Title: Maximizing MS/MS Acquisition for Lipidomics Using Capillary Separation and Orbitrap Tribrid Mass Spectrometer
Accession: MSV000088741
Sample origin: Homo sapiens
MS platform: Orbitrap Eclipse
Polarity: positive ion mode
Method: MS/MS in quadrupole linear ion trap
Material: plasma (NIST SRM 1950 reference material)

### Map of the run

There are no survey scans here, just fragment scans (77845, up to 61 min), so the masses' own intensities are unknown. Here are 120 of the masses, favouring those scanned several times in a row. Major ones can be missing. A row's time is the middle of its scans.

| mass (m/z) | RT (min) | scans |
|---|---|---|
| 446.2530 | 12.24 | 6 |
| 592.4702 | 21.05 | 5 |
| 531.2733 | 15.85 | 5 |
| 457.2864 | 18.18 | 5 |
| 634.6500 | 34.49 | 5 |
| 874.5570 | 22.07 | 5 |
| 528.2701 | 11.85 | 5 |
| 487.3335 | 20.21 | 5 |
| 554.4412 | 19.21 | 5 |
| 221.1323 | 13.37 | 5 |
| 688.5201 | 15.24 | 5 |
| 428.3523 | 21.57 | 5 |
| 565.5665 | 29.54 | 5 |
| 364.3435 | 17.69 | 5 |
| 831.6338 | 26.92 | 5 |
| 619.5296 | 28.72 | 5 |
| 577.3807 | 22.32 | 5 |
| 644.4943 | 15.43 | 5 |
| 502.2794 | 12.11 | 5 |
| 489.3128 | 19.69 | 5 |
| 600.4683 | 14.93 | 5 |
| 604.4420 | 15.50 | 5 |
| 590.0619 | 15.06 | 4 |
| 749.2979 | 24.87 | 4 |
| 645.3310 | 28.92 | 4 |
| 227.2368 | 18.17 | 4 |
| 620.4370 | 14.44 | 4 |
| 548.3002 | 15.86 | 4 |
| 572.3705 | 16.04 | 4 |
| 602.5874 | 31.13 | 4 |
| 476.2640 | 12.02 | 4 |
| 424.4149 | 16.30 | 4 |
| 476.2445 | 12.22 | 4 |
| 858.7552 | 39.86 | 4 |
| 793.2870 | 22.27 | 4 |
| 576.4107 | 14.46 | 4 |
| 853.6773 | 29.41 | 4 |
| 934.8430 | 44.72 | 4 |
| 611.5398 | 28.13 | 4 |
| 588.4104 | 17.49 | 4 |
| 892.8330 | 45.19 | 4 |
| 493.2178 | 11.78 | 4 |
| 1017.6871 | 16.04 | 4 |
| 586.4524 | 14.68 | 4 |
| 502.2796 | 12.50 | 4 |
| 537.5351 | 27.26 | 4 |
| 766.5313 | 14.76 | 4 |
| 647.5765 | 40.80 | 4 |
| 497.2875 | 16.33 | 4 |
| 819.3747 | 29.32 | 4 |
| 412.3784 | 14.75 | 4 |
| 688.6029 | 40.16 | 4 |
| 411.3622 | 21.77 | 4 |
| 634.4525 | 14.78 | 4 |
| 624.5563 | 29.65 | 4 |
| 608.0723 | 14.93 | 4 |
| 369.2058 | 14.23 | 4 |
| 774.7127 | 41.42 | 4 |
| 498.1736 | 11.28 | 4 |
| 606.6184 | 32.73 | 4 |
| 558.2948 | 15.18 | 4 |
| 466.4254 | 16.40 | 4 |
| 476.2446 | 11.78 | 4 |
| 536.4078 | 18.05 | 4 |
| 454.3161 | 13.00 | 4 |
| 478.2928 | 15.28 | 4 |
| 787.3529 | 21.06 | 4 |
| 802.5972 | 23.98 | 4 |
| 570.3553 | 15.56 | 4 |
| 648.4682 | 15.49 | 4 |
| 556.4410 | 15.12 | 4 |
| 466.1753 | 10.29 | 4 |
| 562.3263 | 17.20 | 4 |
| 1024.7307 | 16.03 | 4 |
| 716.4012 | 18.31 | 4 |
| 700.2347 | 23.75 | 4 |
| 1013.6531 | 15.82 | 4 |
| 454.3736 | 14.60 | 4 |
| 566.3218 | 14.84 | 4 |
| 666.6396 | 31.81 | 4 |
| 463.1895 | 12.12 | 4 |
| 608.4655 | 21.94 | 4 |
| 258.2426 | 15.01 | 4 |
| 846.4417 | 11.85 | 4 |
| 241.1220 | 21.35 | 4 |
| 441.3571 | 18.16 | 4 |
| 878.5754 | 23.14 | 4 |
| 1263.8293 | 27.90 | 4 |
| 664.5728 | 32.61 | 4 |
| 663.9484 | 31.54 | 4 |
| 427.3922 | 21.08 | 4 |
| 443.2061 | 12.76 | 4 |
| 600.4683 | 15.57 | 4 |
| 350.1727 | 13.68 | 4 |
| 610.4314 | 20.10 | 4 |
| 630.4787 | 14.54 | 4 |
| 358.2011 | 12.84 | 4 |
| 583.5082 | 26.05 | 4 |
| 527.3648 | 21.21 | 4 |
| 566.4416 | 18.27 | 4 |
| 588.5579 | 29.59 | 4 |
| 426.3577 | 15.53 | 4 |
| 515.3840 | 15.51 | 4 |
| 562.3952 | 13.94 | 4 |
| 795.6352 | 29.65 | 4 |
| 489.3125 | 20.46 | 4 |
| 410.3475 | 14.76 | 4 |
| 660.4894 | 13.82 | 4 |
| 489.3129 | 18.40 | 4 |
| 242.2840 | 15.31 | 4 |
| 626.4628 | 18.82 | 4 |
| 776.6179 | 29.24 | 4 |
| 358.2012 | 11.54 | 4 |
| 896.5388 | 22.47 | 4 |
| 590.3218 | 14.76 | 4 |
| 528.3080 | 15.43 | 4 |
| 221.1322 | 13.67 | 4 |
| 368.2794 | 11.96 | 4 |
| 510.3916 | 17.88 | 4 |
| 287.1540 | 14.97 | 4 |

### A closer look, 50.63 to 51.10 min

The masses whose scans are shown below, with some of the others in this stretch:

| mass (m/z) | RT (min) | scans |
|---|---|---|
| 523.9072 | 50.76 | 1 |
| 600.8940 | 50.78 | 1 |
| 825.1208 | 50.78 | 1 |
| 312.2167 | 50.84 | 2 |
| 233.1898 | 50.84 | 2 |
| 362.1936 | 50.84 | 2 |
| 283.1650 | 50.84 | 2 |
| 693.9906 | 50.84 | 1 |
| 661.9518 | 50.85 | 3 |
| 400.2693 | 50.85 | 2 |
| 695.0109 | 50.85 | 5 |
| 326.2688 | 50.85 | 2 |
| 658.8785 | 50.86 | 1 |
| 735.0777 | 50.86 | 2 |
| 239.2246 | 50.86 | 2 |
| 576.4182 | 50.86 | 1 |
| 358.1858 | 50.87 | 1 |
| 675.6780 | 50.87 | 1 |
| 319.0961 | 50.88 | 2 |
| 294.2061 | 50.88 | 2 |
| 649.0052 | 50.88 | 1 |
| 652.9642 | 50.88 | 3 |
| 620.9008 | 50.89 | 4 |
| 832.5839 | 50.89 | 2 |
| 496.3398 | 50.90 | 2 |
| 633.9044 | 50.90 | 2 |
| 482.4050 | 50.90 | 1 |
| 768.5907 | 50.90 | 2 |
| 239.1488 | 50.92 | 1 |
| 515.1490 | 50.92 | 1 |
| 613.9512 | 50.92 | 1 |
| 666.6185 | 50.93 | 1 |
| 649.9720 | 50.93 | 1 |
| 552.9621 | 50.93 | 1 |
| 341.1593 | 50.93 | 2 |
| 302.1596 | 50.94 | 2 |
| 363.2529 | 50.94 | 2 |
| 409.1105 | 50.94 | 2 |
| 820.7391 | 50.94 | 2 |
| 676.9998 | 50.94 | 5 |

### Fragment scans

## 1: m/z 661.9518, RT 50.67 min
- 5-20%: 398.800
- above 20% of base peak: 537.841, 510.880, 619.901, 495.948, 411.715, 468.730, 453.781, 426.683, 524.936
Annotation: Likely inorganic or metal-containing ion.

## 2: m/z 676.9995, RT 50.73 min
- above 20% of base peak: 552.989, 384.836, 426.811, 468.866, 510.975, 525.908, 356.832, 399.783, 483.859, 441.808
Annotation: Likely inorganic or metal-containing ion.

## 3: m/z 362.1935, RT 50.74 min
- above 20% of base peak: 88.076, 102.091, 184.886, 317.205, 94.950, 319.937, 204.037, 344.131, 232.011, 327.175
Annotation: No confident match or formula.

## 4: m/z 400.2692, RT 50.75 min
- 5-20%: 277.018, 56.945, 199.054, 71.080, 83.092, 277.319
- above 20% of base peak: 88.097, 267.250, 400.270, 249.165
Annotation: Tentative composition C21H38NO6+. This scan alone may not settle the call. Some main peaks are unassigned, so the spectrum may be mixed.

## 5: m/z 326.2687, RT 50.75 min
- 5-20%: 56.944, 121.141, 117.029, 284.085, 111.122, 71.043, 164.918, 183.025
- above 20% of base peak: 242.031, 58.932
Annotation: Tentative composition C19H36NO3+. This scan alone may not settle the call. Some main peaks are unassigned, so the spectrum may be mixed.

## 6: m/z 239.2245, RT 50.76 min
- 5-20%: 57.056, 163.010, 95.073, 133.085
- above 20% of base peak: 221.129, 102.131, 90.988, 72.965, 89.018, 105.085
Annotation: Not annotated.

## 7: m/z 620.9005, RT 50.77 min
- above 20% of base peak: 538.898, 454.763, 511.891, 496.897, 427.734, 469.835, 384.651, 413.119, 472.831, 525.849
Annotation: Likely inorganic or metal-containing ion.

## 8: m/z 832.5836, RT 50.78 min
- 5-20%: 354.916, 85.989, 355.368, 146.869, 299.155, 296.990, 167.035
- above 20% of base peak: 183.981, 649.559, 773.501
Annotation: Tentative composition C48H83NO8P+. This scan alone may not settle the call.

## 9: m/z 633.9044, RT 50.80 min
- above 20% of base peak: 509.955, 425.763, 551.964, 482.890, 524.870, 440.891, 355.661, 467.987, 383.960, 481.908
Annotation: Likely inorganic or metal-containing ion.

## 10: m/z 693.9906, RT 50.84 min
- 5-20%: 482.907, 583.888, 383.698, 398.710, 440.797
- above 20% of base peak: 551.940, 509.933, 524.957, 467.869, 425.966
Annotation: Likely inorganic or metal-containing ion.

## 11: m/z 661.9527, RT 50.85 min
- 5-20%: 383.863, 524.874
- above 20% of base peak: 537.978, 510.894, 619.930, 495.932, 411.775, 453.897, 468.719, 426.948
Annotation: Likely inorganic or metal-containing ion.

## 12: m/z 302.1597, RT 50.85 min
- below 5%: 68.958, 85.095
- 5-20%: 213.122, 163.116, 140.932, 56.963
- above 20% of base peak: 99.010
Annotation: Ion formula C14H24NO6+; adduct and structure open. This scan alone may not settle the call. Some main peaks are unassigned, so the spectrum may be mixed.

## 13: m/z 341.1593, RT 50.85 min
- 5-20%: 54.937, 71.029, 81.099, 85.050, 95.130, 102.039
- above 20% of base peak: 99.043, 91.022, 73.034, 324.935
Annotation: Tentative composition C17H25O7+. Another ion of the same compound would help confirm this. Some main peaks are unassigned, so the spectrum may be mixed.

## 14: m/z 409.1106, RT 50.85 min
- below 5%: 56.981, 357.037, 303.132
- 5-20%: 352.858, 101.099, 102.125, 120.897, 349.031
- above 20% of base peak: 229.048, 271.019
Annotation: Not annotated.

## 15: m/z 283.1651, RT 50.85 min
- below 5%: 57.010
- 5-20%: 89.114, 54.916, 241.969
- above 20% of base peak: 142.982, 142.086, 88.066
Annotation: Tentative composition C14H23N2O4+. This scan alone may not settle the call. Some main peaks are unassigned, so the spectrum may be mixed.

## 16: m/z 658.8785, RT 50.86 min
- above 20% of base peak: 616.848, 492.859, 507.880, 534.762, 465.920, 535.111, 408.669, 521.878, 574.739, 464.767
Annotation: Likely inorganic or metal-containing ion.

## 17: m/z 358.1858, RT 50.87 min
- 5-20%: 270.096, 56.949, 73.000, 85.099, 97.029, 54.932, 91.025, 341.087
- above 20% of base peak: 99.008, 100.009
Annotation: Tentative composition C17H28NO7+.
Peaks:
  97.029: C5H5O2+
  99.008: C4H3O3+
  270.096: C12H16NO6+

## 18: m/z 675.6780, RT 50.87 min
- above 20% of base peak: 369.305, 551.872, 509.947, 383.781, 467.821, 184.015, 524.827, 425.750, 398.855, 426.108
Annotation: Unknown.

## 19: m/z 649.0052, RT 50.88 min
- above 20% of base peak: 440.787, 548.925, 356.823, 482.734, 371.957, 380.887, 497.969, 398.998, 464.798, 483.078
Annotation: Likely inorganic or metal-containing ion.

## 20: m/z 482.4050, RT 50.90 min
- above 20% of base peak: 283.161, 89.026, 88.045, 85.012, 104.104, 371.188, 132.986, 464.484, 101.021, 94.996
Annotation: Not annotated.

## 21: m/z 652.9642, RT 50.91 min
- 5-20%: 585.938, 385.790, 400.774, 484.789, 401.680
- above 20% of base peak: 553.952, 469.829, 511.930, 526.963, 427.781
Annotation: Likely inorganic or metal-containing ion.

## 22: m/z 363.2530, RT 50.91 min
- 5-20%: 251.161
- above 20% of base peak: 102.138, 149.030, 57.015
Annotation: Tentative composition C22H35O4+. This scan alone may not settle the call. Some main peaks are unassigned, so the spectrum may be mixed.

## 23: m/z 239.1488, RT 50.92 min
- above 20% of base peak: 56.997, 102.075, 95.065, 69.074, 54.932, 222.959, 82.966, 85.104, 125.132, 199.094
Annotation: No confident match or formula.

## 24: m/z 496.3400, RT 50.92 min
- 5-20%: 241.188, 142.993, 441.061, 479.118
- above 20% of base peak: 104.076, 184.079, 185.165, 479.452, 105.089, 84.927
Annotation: Tentative composition C24H51NO7P+. This scan alone may not settle the call. Some main peaks are unassigned, so the spectrum may be mixed.

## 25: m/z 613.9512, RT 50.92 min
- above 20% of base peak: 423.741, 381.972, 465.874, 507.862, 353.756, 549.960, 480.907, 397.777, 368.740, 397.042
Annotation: Likely inorganic or metal-containing ion.

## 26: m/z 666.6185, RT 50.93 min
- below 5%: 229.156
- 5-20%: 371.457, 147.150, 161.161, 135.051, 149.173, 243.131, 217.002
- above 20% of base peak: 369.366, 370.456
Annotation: Ion formula C45H80NO2+; adduct and structure open. This scan alone may not settle the call. Some main peaks are unassigned, so the spectrum may be mixed.

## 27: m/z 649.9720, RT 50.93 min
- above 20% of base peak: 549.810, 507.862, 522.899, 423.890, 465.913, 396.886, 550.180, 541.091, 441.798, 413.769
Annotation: Likely inorganic or metal-containing ion.

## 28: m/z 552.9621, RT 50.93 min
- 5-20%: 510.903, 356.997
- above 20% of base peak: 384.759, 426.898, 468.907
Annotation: Likely inorganic or metal-containing ion.

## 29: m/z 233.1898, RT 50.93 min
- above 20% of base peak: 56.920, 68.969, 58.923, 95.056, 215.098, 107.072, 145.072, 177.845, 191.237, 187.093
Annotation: No annotation.

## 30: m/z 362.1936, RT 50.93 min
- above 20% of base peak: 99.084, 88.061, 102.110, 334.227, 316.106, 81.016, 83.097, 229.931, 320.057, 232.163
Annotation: Unknown.

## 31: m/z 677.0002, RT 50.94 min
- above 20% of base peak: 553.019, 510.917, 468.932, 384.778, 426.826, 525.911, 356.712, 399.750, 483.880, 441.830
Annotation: Likely inorganic or metal-containing ion.

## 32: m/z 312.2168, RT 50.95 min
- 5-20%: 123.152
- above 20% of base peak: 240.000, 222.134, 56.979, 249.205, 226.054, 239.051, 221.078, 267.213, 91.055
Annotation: Tentative composition C17H30NO4+. This scan alone may not settle the call. Some main peaks are unassigned, so the spectrum may be mixed.

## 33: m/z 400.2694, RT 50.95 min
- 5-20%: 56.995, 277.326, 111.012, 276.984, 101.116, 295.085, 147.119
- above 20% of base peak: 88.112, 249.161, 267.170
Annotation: Tentative composition C21H38NO6+.

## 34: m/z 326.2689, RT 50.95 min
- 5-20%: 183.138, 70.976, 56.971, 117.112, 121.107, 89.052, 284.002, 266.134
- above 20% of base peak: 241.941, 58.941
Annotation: Tentative composition C19H36NO3+. Some main peaks are unassigned, so the spectrum may be mixed.

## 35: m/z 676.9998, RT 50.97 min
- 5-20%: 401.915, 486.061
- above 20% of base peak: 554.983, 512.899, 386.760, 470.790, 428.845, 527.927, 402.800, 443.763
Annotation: Likely inorganic or metal-containing ion.

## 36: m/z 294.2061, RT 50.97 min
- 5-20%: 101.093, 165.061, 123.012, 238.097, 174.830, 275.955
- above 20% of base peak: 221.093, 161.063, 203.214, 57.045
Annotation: Tentative composition C17H28NO3+. Some main peaks are unassigned, so the spectrum may be mixed.

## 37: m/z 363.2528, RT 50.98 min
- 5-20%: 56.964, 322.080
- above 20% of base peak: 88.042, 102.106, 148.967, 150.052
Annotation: Tentative composition C22H35O4+. Some main peaks are unassigned, so the spectrum may be mixed.

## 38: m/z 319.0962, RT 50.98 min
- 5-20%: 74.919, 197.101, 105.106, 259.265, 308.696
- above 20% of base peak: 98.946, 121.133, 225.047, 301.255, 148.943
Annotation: No annotation.

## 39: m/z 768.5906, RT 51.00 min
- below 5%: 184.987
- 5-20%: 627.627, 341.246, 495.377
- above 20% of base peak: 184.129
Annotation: Tentative composition C44H83NO7P+. Some main peaks are unassigned, so the spectrum may be mixed.

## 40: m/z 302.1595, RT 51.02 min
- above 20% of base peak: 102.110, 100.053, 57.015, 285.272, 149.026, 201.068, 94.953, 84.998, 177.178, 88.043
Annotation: Ion formula C14H24NO6+; adduct and structure open. This scan alone may not settle the call. Some main peaks are unassigned, so the spectrum may be mixed.

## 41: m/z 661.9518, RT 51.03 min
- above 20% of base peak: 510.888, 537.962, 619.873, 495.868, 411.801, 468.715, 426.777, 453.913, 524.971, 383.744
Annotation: Likely inorganic or metal-containing ion.

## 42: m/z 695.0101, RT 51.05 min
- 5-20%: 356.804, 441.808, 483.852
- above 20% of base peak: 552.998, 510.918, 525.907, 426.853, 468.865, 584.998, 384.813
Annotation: Likely inorganic or metal-containing ion.

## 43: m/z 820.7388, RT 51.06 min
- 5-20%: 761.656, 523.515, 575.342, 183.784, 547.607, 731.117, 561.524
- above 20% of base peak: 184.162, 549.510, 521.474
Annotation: No confident match or formula.

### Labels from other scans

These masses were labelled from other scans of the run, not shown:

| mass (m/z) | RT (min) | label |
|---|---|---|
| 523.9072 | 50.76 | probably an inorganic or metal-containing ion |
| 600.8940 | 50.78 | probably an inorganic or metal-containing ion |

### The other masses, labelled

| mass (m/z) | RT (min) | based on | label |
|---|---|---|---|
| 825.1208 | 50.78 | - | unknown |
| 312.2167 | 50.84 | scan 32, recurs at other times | tentatively C17H30NO4+ (the spectrum may be mixed) (perhaps background, or a peak's tail) |
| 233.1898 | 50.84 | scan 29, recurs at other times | unknown (perhaps background, or a peak's tail) |
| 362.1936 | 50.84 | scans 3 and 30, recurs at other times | unknown (perhaps background, or a peak's tail) |
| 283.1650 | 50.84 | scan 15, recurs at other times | tentatively C14H23N2O4+ (the spectrum may be mixed) (perhaps background, or a peak's tail) |
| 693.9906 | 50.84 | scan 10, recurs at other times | probably an inorganic or metal-containing ion (perhaps background, or a peak's tail) |
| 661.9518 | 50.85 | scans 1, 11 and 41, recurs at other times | probably an inorganic or metal-containing ion (perhaps background, or a peak's tail) |
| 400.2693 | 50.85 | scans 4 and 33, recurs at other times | tentatively C21H38NO6+ (the spectrum may be mixed) (perhaps background, or a peak's tail) |
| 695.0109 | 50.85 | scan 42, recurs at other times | probably an inorganic or metal-containing ion (perhaps background, or a peak's tail) |
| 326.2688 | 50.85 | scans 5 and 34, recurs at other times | tentatively C19H36NO3+ (the spectrum may be mixed) (perhaps background, or a peak's tail) |
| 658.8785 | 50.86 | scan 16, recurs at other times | probably an inorganic or metal-containing ion (perhaps background, or a peak's tail) |
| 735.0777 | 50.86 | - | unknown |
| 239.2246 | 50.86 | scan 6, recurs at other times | unknown (perhaps background, or a peak's tail) |
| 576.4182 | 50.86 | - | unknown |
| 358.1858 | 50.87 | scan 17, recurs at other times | tentatively C17H28NO7+ (perhaps background, or a peak's tail) |
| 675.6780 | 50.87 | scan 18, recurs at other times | unknown (perhaps background, or a peak's tail) |
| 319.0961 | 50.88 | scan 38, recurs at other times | unknown (perhaps background, or a peak's tail) |
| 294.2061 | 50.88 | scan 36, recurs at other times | tentatively C17H28NO3+ (the spectrum may be mixed) (perhaps background, or a peak's tail) |
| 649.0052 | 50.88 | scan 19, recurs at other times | probably an inorganic or metal-containing ion (perhaps background, or a peak's tail) |
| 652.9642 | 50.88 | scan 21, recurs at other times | probably an inorganic or metal-containing ion (perhaps background, or a peak's tail) |
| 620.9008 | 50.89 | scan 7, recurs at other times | probably an inorganic or metal-containing ion (perhaps background, or a peak's tail) |
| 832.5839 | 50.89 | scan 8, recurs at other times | tentatively C48H83NO8P+ (perhaps background, or a peak's tail) |
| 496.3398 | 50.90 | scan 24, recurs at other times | tentatively C24H51NO7P+ (the spectrum may be mixed) (perhaps background, or a peak's tail) |
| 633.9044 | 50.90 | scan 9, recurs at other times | probably an inorganic or metal-containing ion (perhaps background, or a peak's tail) |
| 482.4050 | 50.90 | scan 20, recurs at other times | unknown (perhaps background, or a peak's tail) |
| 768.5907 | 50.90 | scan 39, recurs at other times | tentatively C44H83NO7P+ (the spectrum may be mixed) (perhaps background, or a peak's tail) |
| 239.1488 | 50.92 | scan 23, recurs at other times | unknown (perhaps background, or a peak's tail) |
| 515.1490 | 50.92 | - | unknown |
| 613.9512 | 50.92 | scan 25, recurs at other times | probably an inorganic or metal-containing ion (perhaps background, or a peak's tail) |
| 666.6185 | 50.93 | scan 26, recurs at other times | probably C45H80NO2+ (the spectrum may be mixed) (perhaps background, or a peak's tail) |
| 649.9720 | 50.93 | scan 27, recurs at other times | probably an inorganic or metal-containing ion (perhaps background, or a peak's tail) |
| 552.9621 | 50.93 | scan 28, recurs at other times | probably an inorganic or metal-containing ion (perhaps background, or a peak's tail) |
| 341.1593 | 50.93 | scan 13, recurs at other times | tentatively C17H25O7+ (the spectrum may be mixed) (perhaps background, or a peak's tail) |
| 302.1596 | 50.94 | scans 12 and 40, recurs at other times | probably C14H24NO6+ (the spectrum may be mixed) (perhaps background, or a peak's tail) |
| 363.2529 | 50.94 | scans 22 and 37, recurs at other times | tentatively C22H35O4+ (the spectrum may be mixed) (perhaps background, or a peak's tail) |
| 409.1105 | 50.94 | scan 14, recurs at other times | unknown (perhaps background, or a peak's tail) |
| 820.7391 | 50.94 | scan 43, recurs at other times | unknown (perhaps background, or a peak's tail) |
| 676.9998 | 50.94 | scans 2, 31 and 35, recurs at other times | probably an inorganic or metal-containing ion (perhaps background, or a peak's tail) |